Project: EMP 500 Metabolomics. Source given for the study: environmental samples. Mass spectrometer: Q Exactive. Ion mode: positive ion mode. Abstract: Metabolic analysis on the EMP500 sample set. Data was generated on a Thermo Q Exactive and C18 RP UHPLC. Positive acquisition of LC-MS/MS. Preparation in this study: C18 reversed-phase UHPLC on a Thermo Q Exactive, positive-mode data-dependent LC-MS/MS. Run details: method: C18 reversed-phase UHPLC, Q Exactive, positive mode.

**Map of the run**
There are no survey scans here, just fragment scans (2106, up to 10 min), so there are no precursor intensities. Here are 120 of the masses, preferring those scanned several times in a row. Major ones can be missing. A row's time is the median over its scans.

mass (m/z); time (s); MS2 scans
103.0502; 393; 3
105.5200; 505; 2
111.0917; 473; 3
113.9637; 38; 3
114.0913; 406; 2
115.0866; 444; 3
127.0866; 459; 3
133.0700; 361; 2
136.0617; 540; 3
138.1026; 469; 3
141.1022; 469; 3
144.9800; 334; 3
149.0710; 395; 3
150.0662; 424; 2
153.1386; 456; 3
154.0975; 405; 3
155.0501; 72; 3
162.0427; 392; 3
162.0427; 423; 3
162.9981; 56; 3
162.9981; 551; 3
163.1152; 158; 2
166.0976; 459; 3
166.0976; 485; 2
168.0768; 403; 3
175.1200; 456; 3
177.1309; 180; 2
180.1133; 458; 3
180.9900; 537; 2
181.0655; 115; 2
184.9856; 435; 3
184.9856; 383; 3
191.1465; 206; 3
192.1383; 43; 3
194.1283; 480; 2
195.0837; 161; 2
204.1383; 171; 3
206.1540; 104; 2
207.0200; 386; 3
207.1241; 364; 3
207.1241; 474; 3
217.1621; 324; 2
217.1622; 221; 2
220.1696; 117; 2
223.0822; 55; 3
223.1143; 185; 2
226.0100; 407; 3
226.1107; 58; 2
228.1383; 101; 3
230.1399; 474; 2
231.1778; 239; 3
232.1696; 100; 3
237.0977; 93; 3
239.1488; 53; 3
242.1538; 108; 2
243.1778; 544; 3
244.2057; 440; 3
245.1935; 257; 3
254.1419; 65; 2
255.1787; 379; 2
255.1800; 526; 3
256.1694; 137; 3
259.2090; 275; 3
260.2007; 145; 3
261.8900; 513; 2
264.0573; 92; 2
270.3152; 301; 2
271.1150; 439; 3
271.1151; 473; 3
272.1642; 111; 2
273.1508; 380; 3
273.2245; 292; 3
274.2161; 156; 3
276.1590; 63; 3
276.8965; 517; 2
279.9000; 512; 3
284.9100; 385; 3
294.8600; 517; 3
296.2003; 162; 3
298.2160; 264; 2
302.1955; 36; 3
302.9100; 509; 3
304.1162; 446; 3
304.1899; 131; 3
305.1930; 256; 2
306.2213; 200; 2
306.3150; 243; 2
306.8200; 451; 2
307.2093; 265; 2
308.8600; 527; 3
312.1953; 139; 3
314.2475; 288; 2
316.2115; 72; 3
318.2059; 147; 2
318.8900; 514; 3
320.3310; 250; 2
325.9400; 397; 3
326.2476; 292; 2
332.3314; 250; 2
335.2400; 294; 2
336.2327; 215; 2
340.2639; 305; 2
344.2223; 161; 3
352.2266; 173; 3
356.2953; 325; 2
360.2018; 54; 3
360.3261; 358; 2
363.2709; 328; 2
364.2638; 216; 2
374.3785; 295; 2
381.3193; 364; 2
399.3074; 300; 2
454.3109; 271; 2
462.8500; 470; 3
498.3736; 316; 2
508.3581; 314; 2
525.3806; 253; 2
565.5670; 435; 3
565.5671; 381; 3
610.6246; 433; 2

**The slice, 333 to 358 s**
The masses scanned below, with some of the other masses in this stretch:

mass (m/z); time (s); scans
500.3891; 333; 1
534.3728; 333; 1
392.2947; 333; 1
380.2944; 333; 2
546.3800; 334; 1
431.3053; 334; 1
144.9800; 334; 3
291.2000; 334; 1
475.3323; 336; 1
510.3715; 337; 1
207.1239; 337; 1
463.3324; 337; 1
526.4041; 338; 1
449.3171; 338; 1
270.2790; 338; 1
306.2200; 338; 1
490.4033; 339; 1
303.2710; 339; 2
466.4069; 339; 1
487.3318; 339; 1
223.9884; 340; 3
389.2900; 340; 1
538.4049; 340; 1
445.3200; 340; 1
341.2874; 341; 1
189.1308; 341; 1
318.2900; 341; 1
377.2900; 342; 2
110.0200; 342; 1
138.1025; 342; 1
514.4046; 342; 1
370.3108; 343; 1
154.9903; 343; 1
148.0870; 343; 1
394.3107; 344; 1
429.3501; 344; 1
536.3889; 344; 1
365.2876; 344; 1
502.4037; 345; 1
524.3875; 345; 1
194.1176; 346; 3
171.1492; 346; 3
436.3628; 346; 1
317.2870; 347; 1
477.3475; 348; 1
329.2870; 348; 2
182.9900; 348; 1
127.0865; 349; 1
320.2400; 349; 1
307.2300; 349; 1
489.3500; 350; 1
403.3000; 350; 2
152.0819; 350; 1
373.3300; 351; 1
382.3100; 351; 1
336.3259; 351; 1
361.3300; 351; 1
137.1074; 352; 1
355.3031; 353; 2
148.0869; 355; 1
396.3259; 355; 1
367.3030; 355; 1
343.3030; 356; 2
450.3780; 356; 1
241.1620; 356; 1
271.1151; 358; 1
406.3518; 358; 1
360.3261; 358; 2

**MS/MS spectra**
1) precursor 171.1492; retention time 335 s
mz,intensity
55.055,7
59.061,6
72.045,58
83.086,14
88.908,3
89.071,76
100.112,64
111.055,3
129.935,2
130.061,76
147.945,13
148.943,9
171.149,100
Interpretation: Likely formula C9H18N2O ([M+H]+, ion C9H19N2O+).
Fragment ions: 171.149 precursor; 100.112 C6H14N+ (loss of C3H5NO); 89.071 C3H9N2O+ (loss of C6H10); 83.086 C6H11+ (loss of C3H8N2O); 72.045 C3H6NO+ (loss of C6H13N); 59.061 C2H7N2+; 55.055 C4H7+

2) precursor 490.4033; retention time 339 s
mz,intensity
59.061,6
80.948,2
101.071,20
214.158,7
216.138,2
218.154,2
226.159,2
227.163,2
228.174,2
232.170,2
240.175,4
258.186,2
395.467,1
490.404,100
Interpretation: By mass alone: 101.071 C4H9N2O+, 59.061 C2H7N2+. Formula: undetermined. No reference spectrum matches.

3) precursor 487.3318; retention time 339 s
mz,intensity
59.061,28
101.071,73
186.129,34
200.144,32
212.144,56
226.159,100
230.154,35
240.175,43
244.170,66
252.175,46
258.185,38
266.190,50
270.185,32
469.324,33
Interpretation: Tentative composition C32H43N2O2+.
Fragment ions: 469.324 C32H41N2O+ (loss of H2O); 270.185 C18H24NO+; 266.190 C19H24N+; 258.185 C17H24NO+; 252.175 C18H22N+; 244.170 C16H22NO+; 240.175 C17H22N+; 230.154 C15H20NO+; 226.159 C16H20N+; 212.144 C15H18N+; 200.144 C14H18N+; 186.129 C13H16N+; 101.071 C4H9N2O+; 59.061 C2H7N2+

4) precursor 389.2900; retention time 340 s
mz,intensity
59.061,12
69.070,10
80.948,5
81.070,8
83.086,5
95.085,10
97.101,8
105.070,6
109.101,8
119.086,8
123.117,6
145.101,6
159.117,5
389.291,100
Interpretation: Tentative composition C21H41O6+.
Fragment ions: 389.291 precursor; 159.117 C12H15+; 145.101 C11H13+; 123.117 C9H15+; 119.086 C9H11+; 109.101 C8H13+; 105.070 C8H9+; 97.101 C7H13+; 95.085 C7H11+; 83.086 C6H11+; 81.070 C6H9+; 69.070 C5H9+

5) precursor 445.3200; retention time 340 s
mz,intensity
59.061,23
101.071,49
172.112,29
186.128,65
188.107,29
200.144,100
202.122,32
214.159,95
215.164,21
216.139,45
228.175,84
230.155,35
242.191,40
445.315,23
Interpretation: By mass alone: 172.112 C12H14N+, 101.071 C4H9N2O+, 59.061 C2H7N2+. Formula: undetermined. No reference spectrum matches.

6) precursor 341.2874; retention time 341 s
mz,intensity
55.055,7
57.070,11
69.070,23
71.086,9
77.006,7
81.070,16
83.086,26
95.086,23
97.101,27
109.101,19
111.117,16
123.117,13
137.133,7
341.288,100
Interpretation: By mass alone: 137.133 C10H17+, 123.117 C9H15+, 111.117 C8H15+, 109.101 C8H13+, 97.101 C7H13+, 95.086 C7H11+, 83.086 C6H11+, 81.070 C6H9+, 71.086 C5H11+, 69.070 C5H9+, 57.070 C4H9+, 55.055 C4H7+. Formula candidates: C21H41OS+ 0.38. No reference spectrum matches.

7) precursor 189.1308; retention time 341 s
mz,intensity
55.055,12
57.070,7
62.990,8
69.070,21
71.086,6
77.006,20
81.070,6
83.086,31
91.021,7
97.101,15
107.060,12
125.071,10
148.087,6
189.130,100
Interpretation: Likely formula C10H20OS ([M+H]+, ion C10H21OS+).
Fragment ions: 189.130 precursor; 97.101 C7H13+ (loss of C3H8OS); 91.021 C3H7OS+ (loss of C7H14); 83.086 C6H11+; 81.070 C6H9+; 77.006 C2H5OS+; 71.086 C5H11+; 69.070 C5H9+; 62.990 CH3OS+; 57.070 C4H9+; 55.055 C4H7+

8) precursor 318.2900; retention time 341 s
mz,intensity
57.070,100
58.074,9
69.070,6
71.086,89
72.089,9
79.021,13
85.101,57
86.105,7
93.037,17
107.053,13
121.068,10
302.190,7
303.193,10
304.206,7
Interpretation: By mass alone: 85.101 C6H13+, 71.086 C5H11+, 69.070 C5H9+, 57.070 C4H9+. Formula candidates: C20H36N3+ 0.20. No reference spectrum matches.

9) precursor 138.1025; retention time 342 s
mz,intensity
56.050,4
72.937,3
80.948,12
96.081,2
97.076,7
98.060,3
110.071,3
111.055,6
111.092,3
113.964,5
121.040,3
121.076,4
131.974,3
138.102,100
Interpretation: Tentative composition C7H12N3+.

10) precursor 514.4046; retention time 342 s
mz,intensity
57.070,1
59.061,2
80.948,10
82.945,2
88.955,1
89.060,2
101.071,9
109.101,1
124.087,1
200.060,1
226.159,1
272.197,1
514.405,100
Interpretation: By mass alone: 109.101 C8H13+, 101.071 C4H9N2O+, 89.060 C4H9O2+, 59.061 C2H7N2+, 57.070 C4H9+. Formula: undetermined. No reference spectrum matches.

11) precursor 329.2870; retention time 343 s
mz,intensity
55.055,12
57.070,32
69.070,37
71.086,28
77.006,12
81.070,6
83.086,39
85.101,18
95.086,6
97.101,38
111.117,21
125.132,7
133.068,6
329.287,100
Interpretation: Level 4: C20H41OS+.
Fragment ions: 329.287 precursor; 133.068 C6H13OS+; 125.132 C9H17+; 111.117 C8H15+; 97.101 C7H13+; 95.086 C7H11+; 85.101 C6H13+; 83.086 C6H11+; 81.070 C6H9+; 77.006 C2H5OS+; 71.086 C5H11+; 69.070 C5H9+; 57.070 C4H9+; 55.055 C4H7+

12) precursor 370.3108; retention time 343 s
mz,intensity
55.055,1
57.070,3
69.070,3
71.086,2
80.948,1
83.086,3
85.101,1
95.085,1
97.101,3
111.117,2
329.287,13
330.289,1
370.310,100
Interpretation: By mass alone: 111.117 C8H15+, 97.101 C7H13+, 95.085 C7H11+, 85.101 C6H13+, 83.086 C6H11+, 71.086 C5H11+, 69.070 C5H9+, 57.070 C4H9+, 55.055 C4H7+. Formula: undetermined. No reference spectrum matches.

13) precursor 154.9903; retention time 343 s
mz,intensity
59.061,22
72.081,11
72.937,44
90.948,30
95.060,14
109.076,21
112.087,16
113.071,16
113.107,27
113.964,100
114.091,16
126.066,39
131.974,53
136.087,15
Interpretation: Likely iron adduct ion: FeC4H7N2O+.

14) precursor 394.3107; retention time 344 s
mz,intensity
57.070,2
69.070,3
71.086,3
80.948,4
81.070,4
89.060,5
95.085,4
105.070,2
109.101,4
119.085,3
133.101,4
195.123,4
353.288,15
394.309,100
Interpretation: By mass alone: 133.101 C10H13+, 119.085 C9H11+, 109.101 C8H13+, 105.070 C8H9+, 95.085 C7H11+, 89.060 C4H9O2+, 81.070 C6H9+, 71.086 C5H11+, 69.070 C5H9+, 57.070 C4H9+. Formula: undetermined. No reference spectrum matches.

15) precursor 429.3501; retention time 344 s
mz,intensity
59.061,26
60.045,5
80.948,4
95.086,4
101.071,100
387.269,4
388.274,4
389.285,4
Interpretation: By mass alone: 101.071 C4H9N2O+, 60.045 C2H6NO+, 59.061 C2H7N2+. Formula candidates: C27H45N2O2+ 0.12. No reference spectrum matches.

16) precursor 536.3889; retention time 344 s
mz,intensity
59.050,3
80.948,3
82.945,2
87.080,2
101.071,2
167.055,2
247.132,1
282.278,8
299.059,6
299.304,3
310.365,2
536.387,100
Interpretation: By mass alone: 101.071 C4H9N2O+, 59.050 C3H7O+. Formula: undetermined. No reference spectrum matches.

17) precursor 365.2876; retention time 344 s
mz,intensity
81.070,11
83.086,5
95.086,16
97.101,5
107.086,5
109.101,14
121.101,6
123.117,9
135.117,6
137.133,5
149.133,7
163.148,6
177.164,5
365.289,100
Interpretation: By mass alone: 163.148 C12H19+, 149.133 C11H17+, 137.133 C10H17+, 135.117 C10H15+, 123.117 C9H15+, 121.101 C9H13+, 109.101 C8H13+, 107.086 C8H11+, 97.101 C7H13+, 95.086 C7H11+, 83.086 C6H11+, 81.070 C6H9+. Formula candidates: C23H41OS+ 0.43. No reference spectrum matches.

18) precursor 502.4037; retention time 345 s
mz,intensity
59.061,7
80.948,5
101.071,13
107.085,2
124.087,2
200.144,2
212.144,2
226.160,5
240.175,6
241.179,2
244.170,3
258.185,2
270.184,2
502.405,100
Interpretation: By mass alone: 124.087 C6H10N3+, 107.085 C8H11+, 101.071 C4H9N2O+, 59.061 C2H7N2+. Formula: undetermined. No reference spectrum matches.

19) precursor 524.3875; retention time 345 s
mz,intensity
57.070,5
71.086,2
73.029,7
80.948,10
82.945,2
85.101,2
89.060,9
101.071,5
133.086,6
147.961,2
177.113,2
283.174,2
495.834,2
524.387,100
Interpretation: By mass alone: 101.071 C4H9N2O+, 89.060 C4H9O2+, 85.101 C6H13+, 73.029 C3H5O2+, 71.086 C5H11+, 57.070 C4H9+. Formula: undetermined. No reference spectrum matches.

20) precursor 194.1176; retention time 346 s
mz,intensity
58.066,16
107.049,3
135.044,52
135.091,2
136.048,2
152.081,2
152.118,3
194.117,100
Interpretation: Likely formula C11H16NO2 ([M]+, ion C11H16NO2+).
Structure candidates for C11H16NO2 [M]+, most likely first: (4-carboxyphenyl)methyl-trimethylazanium, C[N+](C)(C)Cc1ccc(C(=O)O)cc1 0.57; (3-carboxyphenyl)methyl-trimethylazanium, C[N+](C)(C)Cc1cccc(C(=O)O)c1 0.06; other 0.37
Fragment ions: 194.117 precursor; 135.044 C8H7O2+ (loss of C3H9N); 107.049 C7H7O+ (loss of C4H9NO); 58.066 C3H8N+

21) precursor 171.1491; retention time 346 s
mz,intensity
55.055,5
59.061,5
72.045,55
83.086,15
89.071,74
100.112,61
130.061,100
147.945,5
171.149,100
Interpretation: Likely formula C9H18N2O ([M+H]+, ion C9H19N2O+).
Fragment ions: 171.149 precursor; 100.112 C6H14N+ (loss of C3H5NO); 89.071 C3H9N2O+ (loss of C6H10); 83.086 C6H11+ (loss of C3H8N2O); 72.045 C3H6NO+ (loss of C6H13N); 59.061 C2H7N2+; 55.055 C4H7+

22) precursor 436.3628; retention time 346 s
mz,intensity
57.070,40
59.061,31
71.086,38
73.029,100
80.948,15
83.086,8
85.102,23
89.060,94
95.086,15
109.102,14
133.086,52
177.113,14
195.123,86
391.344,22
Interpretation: Likely formula C23H46O6 ([M+NH4]+, ion C23H50NO6+). Class: Carboxylic acids and derivatives.
Structure candidates for C23H46O6 [M+NH4]+, most likely first: CCCCCCCCCCCCCCOCCOCCOCCOCCOC=O (in silico) 0.21; other 0.79
Fragment ions: 391.344 C22H47O5+ (loss of CH3NO); 195.123 C8H19O5+; 109.102 C8H13+; 95.086 C7H11+; 85.102 C6H13+; 83.086 C6H11+; 73.029 C3H5O2+; 71.086 C5H11+; 57.070 C4H9+

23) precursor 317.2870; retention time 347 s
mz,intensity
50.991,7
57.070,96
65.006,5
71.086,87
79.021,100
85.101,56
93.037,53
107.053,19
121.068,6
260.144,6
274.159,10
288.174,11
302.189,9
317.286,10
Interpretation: By mass alone: 85.101 C6H13+, 71.086 C5H11+, 57.070 C4H9+. Formula: undetermined. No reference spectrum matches.

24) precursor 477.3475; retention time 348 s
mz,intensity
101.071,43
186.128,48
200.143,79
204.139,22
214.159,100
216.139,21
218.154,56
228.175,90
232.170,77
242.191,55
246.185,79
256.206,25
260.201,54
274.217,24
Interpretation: Tentative composition C31H45N2O2+.
Fragment ions: 274.217 C18H28NO+; 260.201 C17H26NO+; 256.206 C18H26N+; 246.185 C16H24NO+; 242.191 C17H24N+; 232.170 C15H22NO+; 228.175 C16H22N+; 218.154 C14H20NO+; 216.139 C14H18NO+; 214.159 C15H20N+; 204.139 C13H18NO+; 200.143 C14H18N+; 186.128 C13H16N+; 101.071 C4H9N2O+

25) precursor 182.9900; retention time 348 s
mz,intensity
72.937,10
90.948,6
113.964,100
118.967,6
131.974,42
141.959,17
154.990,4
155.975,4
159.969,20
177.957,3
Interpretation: Reads as inorganic or metal-containing ion.

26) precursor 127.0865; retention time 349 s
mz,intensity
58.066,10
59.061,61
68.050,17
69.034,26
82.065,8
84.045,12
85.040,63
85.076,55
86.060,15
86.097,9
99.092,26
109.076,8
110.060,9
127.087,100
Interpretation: Likely formula C6H10N2O ([M+H]+, ion C6H11N2O+).
Structure candidates for C6H10N2O [M+H]+, most likely first: 2,4-dimethyl-4,5-dihydro-1H-pyrimidin-6-one, CC1=NC(C)CC(=O)N1 0.27; 2-methyl-1,4,5,6-tetrahydro-1,3-diazepin-7-one, CC1=NCCCC(=O)N1 0.06; other 0.67
Fragment ions: 127.087 precursor; 110.060 C6H8NO+ (loss of NH3); 109.076 C6H9N2+ (loss of H2O); 99.092 C5H11N2+ (loss of CO); 86.060 C4H8NO+ (loss of C2H3N); 85.076 C4H9N2+ (loss of C2H2O); 85.040 C3H5N2O+ (loss of C3H6); 84.045 C4H6NO+ (loss of C2H5N); 82.065 C5H8N+ (loss of CH3NO); 69.034 C4H5O+ (loss of C2H6N2); 68.050 C4H6N+ (loss of C2H5NO); 59.061 C2H7N2+ (loss of C4H4O); 58.066 C3H8N+ (loss of C3H3NO)

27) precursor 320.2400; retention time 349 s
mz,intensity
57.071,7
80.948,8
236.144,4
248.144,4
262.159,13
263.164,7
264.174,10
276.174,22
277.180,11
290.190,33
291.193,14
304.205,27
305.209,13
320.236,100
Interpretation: By mass alone: 57.071 C4H9+. Formula: undetermined. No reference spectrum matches.

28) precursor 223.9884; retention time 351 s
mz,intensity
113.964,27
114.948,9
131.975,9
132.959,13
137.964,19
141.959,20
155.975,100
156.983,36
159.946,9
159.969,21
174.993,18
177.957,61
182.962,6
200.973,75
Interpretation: Reads as inorganic or metal-containing ion.

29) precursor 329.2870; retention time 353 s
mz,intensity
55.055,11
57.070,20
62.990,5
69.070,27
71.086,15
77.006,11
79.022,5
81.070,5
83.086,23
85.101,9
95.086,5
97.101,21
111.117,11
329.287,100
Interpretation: The ion is best explained as C20H41OS+.
Fragment ions: 329.287 precursor; 111.117 C8H15+; 97.101 C7H13+; 95.086 C7H11+; 85.101 C6H13+; 83.086 C6H11+; 81.070 C6H9+; 79.022 C2H7OS+; 77.006 C2H5OS+; 71.086 C5H11+; 69.070 C5H9+; 62.990 CH3OS+; 57.070 C4H9+; 55.055 C4H7+

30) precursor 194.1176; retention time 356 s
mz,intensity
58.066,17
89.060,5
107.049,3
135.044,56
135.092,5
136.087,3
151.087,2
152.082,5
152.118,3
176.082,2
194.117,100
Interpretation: Ion formula C11H16NO2+; adduct and structure open.
Structure candidates for C11H16NO2 [M]+, most likely first: (4-carboxyphenyl)methyl-trimethylazanium, C[N+](C)(C)Cc1ccc(C(=O)O)cc1 0.41; other 0.59
Fragment ions: 194.117 precursor; 135.044 C8H7O2+ (loss of C3H9N); 107.049 C7H7O+ (loss of C4H9NO); 58.066 C3H8N+

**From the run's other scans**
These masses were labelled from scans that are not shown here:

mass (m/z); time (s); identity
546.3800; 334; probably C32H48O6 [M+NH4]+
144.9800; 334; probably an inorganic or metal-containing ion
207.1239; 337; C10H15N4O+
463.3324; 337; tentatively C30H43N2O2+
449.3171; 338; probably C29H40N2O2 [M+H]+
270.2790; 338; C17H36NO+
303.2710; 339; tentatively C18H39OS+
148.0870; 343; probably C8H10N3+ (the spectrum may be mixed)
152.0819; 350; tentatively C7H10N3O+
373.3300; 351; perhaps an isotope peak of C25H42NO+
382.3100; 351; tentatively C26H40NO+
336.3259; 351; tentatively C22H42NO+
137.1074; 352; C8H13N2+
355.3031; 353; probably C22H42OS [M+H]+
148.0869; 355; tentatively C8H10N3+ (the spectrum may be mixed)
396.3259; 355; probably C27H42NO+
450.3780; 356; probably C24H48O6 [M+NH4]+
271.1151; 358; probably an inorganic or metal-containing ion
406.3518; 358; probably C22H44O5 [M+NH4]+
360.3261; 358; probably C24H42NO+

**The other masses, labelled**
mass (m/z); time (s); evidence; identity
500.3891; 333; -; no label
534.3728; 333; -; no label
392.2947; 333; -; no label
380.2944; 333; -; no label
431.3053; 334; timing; probably [M+H-H2O]+ of the molecule that gives 449.3171 (C29H40N2O2)
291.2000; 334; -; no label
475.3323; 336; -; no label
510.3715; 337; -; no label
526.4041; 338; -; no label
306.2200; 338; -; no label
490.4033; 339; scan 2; no label
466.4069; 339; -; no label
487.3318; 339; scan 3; tentatively C32H43N2O2+
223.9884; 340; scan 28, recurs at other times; probably an inorganic or metal-containing ion (perhaps background, or a peak's tail)
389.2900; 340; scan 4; tentatively C21H41O6+
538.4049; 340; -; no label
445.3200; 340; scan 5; no label
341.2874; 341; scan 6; no label
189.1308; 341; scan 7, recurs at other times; probably C10H20OS [M+H]+ (perhaps background, or a peak's tail)
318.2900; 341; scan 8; no label
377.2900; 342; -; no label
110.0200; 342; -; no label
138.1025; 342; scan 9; tentatively C7H12N3+
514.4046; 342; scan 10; no label
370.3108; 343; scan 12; no label
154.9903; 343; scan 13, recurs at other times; probably an iron adduct ion (perhaps background, or a peak's tail)
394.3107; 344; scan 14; no label
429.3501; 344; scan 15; no label
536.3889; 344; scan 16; no label
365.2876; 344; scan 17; no label
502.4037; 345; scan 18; no label
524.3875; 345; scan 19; no label
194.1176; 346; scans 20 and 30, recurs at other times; probably C11H16NO2 [M]+ (perhaps background, or a peak's tail)
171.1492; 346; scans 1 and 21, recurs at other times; probably C9H18N2O [M+H]+ (perhaps background, or a peak's tail)
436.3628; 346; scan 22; probably C23H46O6 [M+NH4]+
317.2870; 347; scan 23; no label
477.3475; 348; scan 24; tentatively C31H45N2O2+
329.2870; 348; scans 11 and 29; C20H41OS+
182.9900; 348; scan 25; probably an inorganic or metal-containing ion
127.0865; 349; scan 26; probably C6H10N2O [M+H]+
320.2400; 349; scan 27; no label
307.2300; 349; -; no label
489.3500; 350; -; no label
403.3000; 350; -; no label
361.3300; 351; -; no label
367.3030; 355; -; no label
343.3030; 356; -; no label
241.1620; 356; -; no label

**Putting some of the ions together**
- At 338 s, 2 masses probably come from one molecule, C29H40N2O2: 449.3171 [M+H]+ and 431.3053 [M+H-H2O]+.